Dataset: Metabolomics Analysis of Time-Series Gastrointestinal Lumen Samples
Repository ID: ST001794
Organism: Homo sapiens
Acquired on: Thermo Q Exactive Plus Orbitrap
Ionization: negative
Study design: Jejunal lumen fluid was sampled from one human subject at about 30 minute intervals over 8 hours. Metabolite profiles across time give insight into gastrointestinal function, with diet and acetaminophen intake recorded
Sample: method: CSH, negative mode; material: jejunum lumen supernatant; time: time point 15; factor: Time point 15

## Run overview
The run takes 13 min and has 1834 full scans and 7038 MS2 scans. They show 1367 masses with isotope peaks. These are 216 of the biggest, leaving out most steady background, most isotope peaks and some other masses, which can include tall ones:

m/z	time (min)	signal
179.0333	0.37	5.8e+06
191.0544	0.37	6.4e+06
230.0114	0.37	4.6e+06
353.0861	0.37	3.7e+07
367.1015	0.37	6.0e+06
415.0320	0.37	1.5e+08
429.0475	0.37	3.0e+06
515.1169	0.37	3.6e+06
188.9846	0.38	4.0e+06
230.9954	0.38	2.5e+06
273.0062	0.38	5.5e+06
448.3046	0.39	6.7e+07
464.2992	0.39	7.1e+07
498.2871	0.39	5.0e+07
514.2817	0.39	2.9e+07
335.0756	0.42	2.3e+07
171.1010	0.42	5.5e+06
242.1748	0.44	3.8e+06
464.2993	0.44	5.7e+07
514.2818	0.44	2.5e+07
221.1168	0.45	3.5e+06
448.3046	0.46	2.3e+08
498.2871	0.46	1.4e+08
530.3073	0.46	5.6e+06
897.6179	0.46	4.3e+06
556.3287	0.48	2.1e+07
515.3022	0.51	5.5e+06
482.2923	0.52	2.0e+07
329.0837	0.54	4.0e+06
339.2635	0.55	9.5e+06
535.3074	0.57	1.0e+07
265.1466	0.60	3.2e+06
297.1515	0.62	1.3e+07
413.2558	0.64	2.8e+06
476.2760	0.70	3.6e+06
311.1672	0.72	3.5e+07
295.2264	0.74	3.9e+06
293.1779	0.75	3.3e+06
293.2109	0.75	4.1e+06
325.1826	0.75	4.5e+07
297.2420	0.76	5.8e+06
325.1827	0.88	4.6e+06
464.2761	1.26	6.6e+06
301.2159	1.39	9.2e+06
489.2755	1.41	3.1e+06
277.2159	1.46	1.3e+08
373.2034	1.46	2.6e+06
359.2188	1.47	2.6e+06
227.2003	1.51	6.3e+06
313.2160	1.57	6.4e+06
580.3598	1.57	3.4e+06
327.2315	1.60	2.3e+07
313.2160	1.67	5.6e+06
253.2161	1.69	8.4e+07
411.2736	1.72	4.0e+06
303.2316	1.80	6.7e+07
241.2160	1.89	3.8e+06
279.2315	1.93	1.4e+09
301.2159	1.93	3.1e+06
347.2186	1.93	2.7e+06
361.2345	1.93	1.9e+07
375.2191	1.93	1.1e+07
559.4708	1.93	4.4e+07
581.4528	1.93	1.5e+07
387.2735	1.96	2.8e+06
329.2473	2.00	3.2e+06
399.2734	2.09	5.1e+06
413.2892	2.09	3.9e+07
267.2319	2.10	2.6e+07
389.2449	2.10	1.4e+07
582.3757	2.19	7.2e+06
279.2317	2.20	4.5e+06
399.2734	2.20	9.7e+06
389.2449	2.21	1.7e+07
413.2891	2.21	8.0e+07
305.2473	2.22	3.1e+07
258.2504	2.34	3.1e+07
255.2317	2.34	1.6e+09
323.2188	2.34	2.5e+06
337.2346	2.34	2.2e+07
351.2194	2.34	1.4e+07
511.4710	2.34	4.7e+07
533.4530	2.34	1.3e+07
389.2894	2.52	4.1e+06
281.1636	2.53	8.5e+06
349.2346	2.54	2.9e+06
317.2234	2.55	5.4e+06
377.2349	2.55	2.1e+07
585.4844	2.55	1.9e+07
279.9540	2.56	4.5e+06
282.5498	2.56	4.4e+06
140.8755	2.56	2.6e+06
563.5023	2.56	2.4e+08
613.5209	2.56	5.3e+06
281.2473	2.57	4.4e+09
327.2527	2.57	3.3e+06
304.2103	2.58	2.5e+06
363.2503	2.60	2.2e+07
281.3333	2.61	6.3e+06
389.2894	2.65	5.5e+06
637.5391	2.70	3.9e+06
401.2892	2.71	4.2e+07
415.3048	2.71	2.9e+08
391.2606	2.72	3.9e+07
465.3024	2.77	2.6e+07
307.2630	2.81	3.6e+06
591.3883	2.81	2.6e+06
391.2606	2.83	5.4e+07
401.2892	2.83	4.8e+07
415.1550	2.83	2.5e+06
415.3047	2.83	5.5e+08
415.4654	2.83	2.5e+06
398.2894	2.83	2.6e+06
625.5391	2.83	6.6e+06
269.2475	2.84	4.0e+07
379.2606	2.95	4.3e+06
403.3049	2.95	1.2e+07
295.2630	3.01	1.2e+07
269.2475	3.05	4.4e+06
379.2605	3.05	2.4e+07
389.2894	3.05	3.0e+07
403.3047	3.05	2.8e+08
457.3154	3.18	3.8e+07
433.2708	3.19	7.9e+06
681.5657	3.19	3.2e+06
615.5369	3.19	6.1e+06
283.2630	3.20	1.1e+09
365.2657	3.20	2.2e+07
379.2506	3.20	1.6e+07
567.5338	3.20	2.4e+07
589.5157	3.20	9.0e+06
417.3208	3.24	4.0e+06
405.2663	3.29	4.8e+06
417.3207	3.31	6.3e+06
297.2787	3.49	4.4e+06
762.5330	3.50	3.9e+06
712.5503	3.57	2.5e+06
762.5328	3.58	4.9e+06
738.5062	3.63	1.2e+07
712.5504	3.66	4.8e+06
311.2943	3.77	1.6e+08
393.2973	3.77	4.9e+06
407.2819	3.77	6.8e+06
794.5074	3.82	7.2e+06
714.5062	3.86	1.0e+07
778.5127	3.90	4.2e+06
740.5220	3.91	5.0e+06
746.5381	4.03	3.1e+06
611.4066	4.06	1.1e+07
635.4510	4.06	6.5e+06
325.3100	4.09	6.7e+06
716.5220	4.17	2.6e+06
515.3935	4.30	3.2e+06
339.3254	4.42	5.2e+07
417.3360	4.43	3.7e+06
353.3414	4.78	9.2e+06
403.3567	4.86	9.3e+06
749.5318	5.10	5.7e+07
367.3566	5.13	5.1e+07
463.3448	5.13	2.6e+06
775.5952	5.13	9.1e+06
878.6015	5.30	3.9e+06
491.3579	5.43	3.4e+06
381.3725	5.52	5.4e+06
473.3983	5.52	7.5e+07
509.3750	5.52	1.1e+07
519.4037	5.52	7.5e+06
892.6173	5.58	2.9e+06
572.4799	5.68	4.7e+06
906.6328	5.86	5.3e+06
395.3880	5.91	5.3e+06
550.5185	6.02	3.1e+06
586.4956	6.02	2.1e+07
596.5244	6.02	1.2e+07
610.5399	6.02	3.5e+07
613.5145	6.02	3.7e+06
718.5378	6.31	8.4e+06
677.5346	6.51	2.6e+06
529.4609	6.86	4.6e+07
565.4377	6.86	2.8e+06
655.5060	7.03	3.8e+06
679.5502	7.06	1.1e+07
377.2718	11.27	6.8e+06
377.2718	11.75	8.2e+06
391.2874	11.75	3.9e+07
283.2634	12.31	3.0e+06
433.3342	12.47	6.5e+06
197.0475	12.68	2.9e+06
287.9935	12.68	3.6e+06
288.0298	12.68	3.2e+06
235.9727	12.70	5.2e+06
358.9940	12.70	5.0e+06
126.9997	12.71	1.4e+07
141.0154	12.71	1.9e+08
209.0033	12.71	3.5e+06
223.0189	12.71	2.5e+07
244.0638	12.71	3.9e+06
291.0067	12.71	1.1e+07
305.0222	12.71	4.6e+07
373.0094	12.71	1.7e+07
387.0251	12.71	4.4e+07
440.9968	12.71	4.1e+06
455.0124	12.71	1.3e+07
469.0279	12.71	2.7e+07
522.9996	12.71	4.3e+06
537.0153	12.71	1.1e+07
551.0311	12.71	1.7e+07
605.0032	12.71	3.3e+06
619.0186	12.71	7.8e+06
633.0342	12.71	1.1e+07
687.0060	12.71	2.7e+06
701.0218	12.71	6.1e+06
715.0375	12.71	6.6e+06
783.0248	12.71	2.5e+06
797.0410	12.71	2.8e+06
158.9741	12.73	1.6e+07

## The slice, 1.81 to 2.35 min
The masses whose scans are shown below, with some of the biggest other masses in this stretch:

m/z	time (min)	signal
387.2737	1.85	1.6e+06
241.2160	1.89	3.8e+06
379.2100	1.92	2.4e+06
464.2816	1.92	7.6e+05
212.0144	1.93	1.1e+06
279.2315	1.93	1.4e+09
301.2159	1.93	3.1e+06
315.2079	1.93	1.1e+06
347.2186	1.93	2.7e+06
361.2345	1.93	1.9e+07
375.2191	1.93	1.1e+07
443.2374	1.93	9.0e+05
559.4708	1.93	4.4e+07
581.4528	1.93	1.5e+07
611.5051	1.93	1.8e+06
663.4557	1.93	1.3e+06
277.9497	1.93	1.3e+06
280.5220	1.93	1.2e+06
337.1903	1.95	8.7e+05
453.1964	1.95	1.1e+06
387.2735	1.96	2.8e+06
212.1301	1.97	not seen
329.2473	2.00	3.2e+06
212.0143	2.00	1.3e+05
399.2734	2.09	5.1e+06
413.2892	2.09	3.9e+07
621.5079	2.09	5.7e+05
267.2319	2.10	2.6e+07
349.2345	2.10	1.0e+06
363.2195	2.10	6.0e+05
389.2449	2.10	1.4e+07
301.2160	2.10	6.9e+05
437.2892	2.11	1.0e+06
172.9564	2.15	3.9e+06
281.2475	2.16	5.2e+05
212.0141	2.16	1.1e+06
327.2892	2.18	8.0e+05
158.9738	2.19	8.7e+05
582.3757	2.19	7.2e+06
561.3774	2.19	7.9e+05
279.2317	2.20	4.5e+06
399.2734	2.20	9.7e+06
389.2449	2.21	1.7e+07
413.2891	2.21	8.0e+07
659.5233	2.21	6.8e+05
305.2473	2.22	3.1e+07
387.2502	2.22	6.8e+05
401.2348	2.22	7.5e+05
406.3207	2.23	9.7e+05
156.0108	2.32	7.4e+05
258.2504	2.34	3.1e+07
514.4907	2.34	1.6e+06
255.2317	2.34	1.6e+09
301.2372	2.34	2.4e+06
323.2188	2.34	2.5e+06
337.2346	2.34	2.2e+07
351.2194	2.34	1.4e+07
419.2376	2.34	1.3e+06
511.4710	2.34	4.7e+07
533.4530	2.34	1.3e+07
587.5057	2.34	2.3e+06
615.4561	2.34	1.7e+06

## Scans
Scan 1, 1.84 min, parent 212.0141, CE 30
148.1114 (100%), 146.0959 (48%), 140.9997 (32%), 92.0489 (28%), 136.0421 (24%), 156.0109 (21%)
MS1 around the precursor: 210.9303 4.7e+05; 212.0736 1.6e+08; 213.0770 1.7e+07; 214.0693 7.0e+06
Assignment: No confident formula. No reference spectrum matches. The spectrum may be mixed.

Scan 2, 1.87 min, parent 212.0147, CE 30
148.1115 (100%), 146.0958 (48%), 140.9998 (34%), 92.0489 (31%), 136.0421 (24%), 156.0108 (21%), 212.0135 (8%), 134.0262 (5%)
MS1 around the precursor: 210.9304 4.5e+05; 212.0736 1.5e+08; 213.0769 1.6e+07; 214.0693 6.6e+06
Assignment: No confident formula. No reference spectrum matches. The spectrum may be mixed.

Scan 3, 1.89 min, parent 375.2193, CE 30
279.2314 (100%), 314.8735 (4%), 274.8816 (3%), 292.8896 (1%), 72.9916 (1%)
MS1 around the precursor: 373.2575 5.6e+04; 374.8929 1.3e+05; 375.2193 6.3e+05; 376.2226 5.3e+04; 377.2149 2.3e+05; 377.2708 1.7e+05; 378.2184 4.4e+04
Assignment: Ranked ion formulas (unconfirmed): C19H35O5S- 0.10. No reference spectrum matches.

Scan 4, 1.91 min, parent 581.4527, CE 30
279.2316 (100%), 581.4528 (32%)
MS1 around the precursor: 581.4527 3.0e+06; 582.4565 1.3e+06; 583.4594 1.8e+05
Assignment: The ion is C36H62NaO4-. Another ion of the same compound would help confirm this. (p = 0.93).
Peaks: 279.2316 = C18H31O2-; 581.4528 = C36H62NaO4- (precursor)

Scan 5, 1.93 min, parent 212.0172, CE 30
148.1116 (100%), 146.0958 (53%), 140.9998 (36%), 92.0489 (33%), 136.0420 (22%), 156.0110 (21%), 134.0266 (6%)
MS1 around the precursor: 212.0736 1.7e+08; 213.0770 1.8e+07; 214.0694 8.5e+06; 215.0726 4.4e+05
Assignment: No confident formula. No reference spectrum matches. The spectrum may be mixed.

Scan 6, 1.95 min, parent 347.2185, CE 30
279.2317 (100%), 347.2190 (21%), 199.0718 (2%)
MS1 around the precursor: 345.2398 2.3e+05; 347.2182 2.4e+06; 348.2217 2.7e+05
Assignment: Ion formula probably C19H32NaO4-. Another ion of the same compound would help confirm this. (p = 0.74).
Peaks: 279.2317 = C18H31O2-; 347.2190 = C19H32NaO4- (precursor)

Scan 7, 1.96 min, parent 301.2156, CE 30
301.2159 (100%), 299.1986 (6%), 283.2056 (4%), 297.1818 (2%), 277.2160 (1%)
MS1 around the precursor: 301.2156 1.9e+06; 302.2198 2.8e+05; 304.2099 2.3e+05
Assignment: Ion formula probably C20H29O2-. This scan alone may not settle the call.

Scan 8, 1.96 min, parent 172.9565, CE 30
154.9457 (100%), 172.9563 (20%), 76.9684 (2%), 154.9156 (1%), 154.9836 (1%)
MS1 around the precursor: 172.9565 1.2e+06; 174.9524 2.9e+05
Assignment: Ion formula probably C7H3Cl2O-. May be an in-source fragment. (p = 0.84)

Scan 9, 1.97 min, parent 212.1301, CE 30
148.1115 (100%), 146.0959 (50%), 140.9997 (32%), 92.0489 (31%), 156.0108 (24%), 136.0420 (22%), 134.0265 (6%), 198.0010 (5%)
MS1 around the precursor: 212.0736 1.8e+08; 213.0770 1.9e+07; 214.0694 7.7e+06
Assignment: No confident formula. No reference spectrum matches. The spectrum may be mixed.

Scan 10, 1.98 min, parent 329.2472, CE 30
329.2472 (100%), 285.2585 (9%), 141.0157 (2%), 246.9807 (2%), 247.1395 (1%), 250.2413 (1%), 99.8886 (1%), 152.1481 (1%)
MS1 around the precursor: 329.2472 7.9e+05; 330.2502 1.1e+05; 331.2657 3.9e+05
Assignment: The ion is C22H33O2-. (p = 0.99).
Peaks: 285.2585 = C21H33-; 329.2472 = C22H33O2- (precursor)

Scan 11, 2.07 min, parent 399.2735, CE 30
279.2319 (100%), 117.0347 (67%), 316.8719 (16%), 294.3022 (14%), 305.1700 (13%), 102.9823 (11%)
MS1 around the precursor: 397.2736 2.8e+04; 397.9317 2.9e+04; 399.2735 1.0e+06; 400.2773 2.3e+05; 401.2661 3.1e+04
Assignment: Tentatively the lipid MG 18:2 (C21H38O4, [M+HCOO]-). (p = 0.66).
Peaks: 117.0347 = C8H5O-; 279.2319 = C18H31O2-

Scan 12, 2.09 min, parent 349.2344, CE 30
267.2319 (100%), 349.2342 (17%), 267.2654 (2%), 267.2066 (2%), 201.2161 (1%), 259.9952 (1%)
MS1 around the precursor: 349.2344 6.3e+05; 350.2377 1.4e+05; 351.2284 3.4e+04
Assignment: Ion formula probably C19H34NaO4-. Another ion of the same compound would help confirm this. (p = 0.70).
Peaks: 267.2319 = C17H31O2-; 349.2342 = C19H34NaO4- (precursor)

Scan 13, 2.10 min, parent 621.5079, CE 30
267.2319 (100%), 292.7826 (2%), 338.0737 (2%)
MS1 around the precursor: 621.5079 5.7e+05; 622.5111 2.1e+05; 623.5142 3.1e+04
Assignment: Ion formula probably C38H69O6-. (p = 0.90).
Structure candidates for C38H70O6 [M-H]-, most likely first: 7% CCCCCCCCCCCCC(O)C1CCC(C(O)CCCCCCC(O)CCCCCC2CC(=O)C(CC(C)=O)C2)O1; 93% none of these
Peaks: 267.2319 = C17H31O2-

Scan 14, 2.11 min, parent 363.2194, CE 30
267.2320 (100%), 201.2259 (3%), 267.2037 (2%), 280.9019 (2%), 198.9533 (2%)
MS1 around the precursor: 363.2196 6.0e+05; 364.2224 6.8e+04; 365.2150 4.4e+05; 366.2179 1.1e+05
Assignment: Ranked ion formulas (unconfirmed): C18H35O5S- 0.25. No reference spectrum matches.

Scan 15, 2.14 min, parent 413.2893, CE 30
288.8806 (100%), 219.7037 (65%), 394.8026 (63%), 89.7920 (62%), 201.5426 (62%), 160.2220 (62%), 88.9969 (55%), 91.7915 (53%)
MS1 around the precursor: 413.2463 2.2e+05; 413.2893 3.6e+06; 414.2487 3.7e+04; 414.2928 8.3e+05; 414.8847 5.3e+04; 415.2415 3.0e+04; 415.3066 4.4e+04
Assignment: Appears at about the same time as scan 11, and the two masses fit one molecule, C21H38O4, as [M+HCOO]- there and [M+CH3COO]- here. The ion is then C23H41O6-.

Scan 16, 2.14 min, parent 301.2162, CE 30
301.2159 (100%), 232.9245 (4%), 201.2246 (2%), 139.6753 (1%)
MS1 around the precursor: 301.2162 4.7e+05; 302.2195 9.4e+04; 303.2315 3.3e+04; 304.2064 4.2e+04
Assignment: The ion is C20H29O2-. This scan alone may not settle the call.

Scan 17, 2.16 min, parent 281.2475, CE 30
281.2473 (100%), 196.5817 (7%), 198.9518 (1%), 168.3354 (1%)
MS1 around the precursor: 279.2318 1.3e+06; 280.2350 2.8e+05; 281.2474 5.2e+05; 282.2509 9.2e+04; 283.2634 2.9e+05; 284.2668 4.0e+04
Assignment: Ion formula probably C18H33O2-. This scan alone may not settle the call.

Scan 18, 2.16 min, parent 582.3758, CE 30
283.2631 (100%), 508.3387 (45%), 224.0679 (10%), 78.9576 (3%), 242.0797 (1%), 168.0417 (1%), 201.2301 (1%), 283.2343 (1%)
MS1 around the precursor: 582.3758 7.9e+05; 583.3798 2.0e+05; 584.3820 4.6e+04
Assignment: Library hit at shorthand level: LPC 18:0 | C26H54NO7P | [M+CH3COO]-.
Peaks: 78.9576 = O3P-; 168.0417 = C4H11NO4P-; 224.0679 = C7H15NO5P-; 283.2631 = C18H35O2-; 508.3387 = C25H51NO7P-

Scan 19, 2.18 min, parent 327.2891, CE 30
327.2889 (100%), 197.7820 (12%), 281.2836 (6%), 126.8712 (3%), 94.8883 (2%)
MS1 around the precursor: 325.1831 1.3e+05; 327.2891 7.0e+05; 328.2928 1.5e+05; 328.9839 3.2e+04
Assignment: The ion is C20H39O3-.

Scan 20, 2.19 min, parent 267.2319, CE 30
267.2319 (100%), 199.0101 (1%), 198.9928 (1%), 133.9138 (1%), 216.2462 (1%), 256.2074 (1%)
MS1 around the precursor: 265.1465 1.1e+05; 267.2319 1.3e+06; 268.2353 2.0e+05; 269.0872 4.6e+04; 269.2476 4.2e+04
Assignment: Ion formula probably C17H31O2-.

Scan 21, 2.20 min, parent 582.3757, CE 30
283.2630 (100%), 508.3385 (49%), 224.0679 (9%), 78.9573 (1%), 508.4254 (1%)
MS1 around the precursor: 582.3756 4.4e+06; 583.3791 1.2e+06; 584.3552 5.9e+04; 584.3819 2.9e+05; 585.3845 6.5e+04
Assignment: Likely the lipid LPC 18:0 (C26H54NO7P, [M+CH3COO]-). (p = 0.80).
Peaks: 224.0679 = C7H15NO5P-; 283.2630 = C18H35O2-; 508.3385 = C25H51NO7P-

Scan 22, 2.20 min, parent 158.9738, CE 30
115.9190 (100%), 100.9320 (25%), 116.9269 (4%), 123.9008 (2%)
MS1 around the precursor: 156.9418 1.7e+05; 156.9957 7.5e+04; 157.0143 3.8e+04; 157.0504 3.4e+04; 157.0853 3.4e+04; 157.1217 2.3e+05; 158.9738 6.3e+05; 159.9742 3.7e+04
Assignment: Reads as inorganic or metal-containing ion. (p = 0.80)

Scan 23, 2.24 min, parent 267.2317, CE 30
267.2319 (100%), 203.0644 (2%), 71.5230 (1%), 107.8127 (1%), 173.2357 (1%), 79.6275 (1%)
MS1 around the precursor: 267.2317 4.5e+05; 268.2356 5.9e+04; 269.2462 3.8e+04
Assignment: Ion formula probably C17H31O2-. This scan alone may not settle the call.

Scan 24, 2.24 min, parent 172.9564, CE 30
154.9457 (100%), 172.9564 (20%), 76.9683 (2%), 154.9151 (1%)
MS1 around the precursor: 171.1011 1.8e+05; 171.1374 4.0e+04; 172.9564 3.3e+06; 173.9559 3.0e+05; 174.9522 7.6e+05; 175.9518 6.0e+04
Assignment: The ion is C7H3Cl2O-. May be an in-source fragment. (p = 0.96)

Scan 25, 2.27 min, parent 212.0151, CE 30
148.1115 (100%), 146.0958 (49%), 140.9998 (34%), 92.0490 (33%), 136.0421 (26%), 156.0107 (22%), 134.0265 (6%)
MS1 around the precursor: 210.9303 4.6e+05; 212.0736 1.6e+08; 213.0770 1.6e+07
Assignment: No confident formula. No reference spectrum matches. The spectrum may be mixed.

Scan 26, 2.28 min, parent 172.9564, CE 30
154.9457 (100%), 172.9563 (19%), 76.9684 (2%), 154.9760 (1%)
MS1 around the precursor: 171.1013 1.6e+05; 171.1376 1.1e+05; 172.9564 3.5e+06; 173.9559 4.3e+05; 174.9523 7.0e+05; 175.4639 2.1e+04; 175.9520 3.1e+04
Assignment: The ion is C7H3Cl2O-. May be an in-source fragment. (p = 0.96)

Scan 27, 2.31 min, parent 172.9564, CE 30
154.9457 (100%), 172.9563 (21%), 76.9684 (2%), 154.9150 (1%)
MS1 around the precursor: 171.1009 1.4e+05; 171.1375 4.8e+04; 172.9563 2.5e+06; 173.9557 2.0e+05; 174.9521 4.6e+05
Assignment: The ion is C7H3Cl2O-. May be an in-source fragment. (p = 0.96)

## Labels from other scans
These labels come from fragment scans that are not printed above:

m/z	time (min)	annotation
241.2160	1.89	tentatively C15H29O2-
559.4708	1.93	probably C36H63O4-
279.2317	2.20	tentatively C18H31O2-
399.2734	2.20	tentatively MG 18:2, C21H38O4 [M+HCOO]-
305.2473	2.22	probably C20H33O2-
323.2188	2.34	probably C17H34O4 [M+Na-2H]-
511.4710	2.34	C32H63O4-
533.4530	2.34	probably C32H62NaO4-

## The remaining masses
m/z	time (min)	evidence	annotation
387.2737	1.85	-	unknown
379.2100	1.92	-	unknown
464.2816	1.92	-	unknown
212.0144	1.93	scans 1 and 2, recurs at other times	unknown (perhaps background, or a peak's tail)
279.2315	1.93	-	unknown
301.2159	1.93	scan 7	tentatively C20H29O2-
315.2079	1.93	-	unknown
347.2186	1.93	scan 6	tentatively C19H32NaO4-
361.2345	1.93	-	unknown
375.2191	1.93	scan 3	unknown
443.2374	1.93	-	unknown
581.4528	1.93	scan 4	probably C36H62NaO4-
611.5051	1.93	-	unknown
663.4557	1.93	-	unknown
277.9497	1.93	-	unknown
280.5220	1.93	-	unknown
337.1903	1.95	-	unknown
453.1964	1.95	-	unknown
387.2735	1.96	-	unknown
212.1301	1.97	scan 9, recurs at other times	unknown (perhaps background, or a peak's tail)
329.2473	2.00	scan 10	C22H33O2-
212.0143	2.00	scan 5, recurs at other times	unknown (perhaps background, or a peak's tail)
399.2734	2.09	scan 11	tentatively MG 18:2, C21H38O4 [M+HCOO]-
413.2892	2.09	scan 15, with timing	probably [M+CH3COO]- of the molecule that gives 399.2734 (tentatively MG 18:2)
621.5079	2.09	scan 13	tentatively C38H69O6-
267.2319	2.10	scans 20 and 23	tentatively C17H31O2-
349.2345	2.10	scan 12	tentatively C19H34NaO4-
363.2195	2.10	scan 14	unknown
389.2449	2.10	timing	probably [M+Cl]- of the molecule that gives 399.2734 (tentatively MG 18:2)
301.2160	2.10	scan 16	probably C20H29O2-
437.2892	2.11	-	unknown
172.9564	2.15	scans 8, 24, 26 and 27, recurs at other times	tentatively C7H3Cl2O- (perhaps background, or a peak's tail)
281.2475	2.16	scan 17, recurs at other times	tentatively C18H33O2- (perhaps background, or a peak's tail)
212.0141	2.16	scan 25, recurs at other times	unknown (perhaps background, or a peak's tail)
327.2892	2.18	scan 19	probably C20H39O3-
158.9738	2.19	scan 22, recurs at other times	probably an inorganic or metal-containing ion (perhaps background, or a peak's tail)
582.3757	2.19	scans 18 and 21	putatively LPC 18:0, C26H54NO7P [M+CH3COO]-
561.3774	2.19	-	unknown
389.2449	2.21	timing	probably [M+Cl]- of the molecule that gives 399.2734 (tentatively MG 18:2)
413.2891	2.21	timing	probably [M+CH3COO]- of the molecule that gives 399.2734 (tentatively MG 18:2)
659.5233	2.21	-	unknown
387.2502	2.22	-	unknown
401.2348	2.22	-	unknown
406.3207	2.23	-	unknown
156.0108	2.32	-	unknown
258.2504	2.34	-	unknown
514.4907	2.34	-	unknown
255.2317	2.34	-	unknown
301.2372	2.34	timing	probably [M-H]- of the molecule that gives 323.2188 (C17H34O4)
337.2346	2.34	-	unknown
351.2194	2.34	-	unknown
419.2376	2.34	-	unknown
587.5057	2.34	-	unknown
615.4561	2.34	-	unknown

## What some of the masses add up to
- At 2.09 min, 3 masses probably come from one molecule, tentatively MG 18:2 (C21H38O4): 399.2734 [M+HCOO]-, 413.2892 [M+CH3COO]- and 389.2449 [M+Cl]-.
- At 2.20 min, 3 masses probably come from one molecule, tentatively MG 18:2 (C21H38O4): 399.2734 [M+HCOO]-, 413.2891 [M+CH3COO]- and 389.2449 [M+Cl]-.
- At 2.34 min, 2 masses probably come from one molecule, C17H34O4: 323.2188 [M+Na-2H]- and 301.2372 [M-H]-.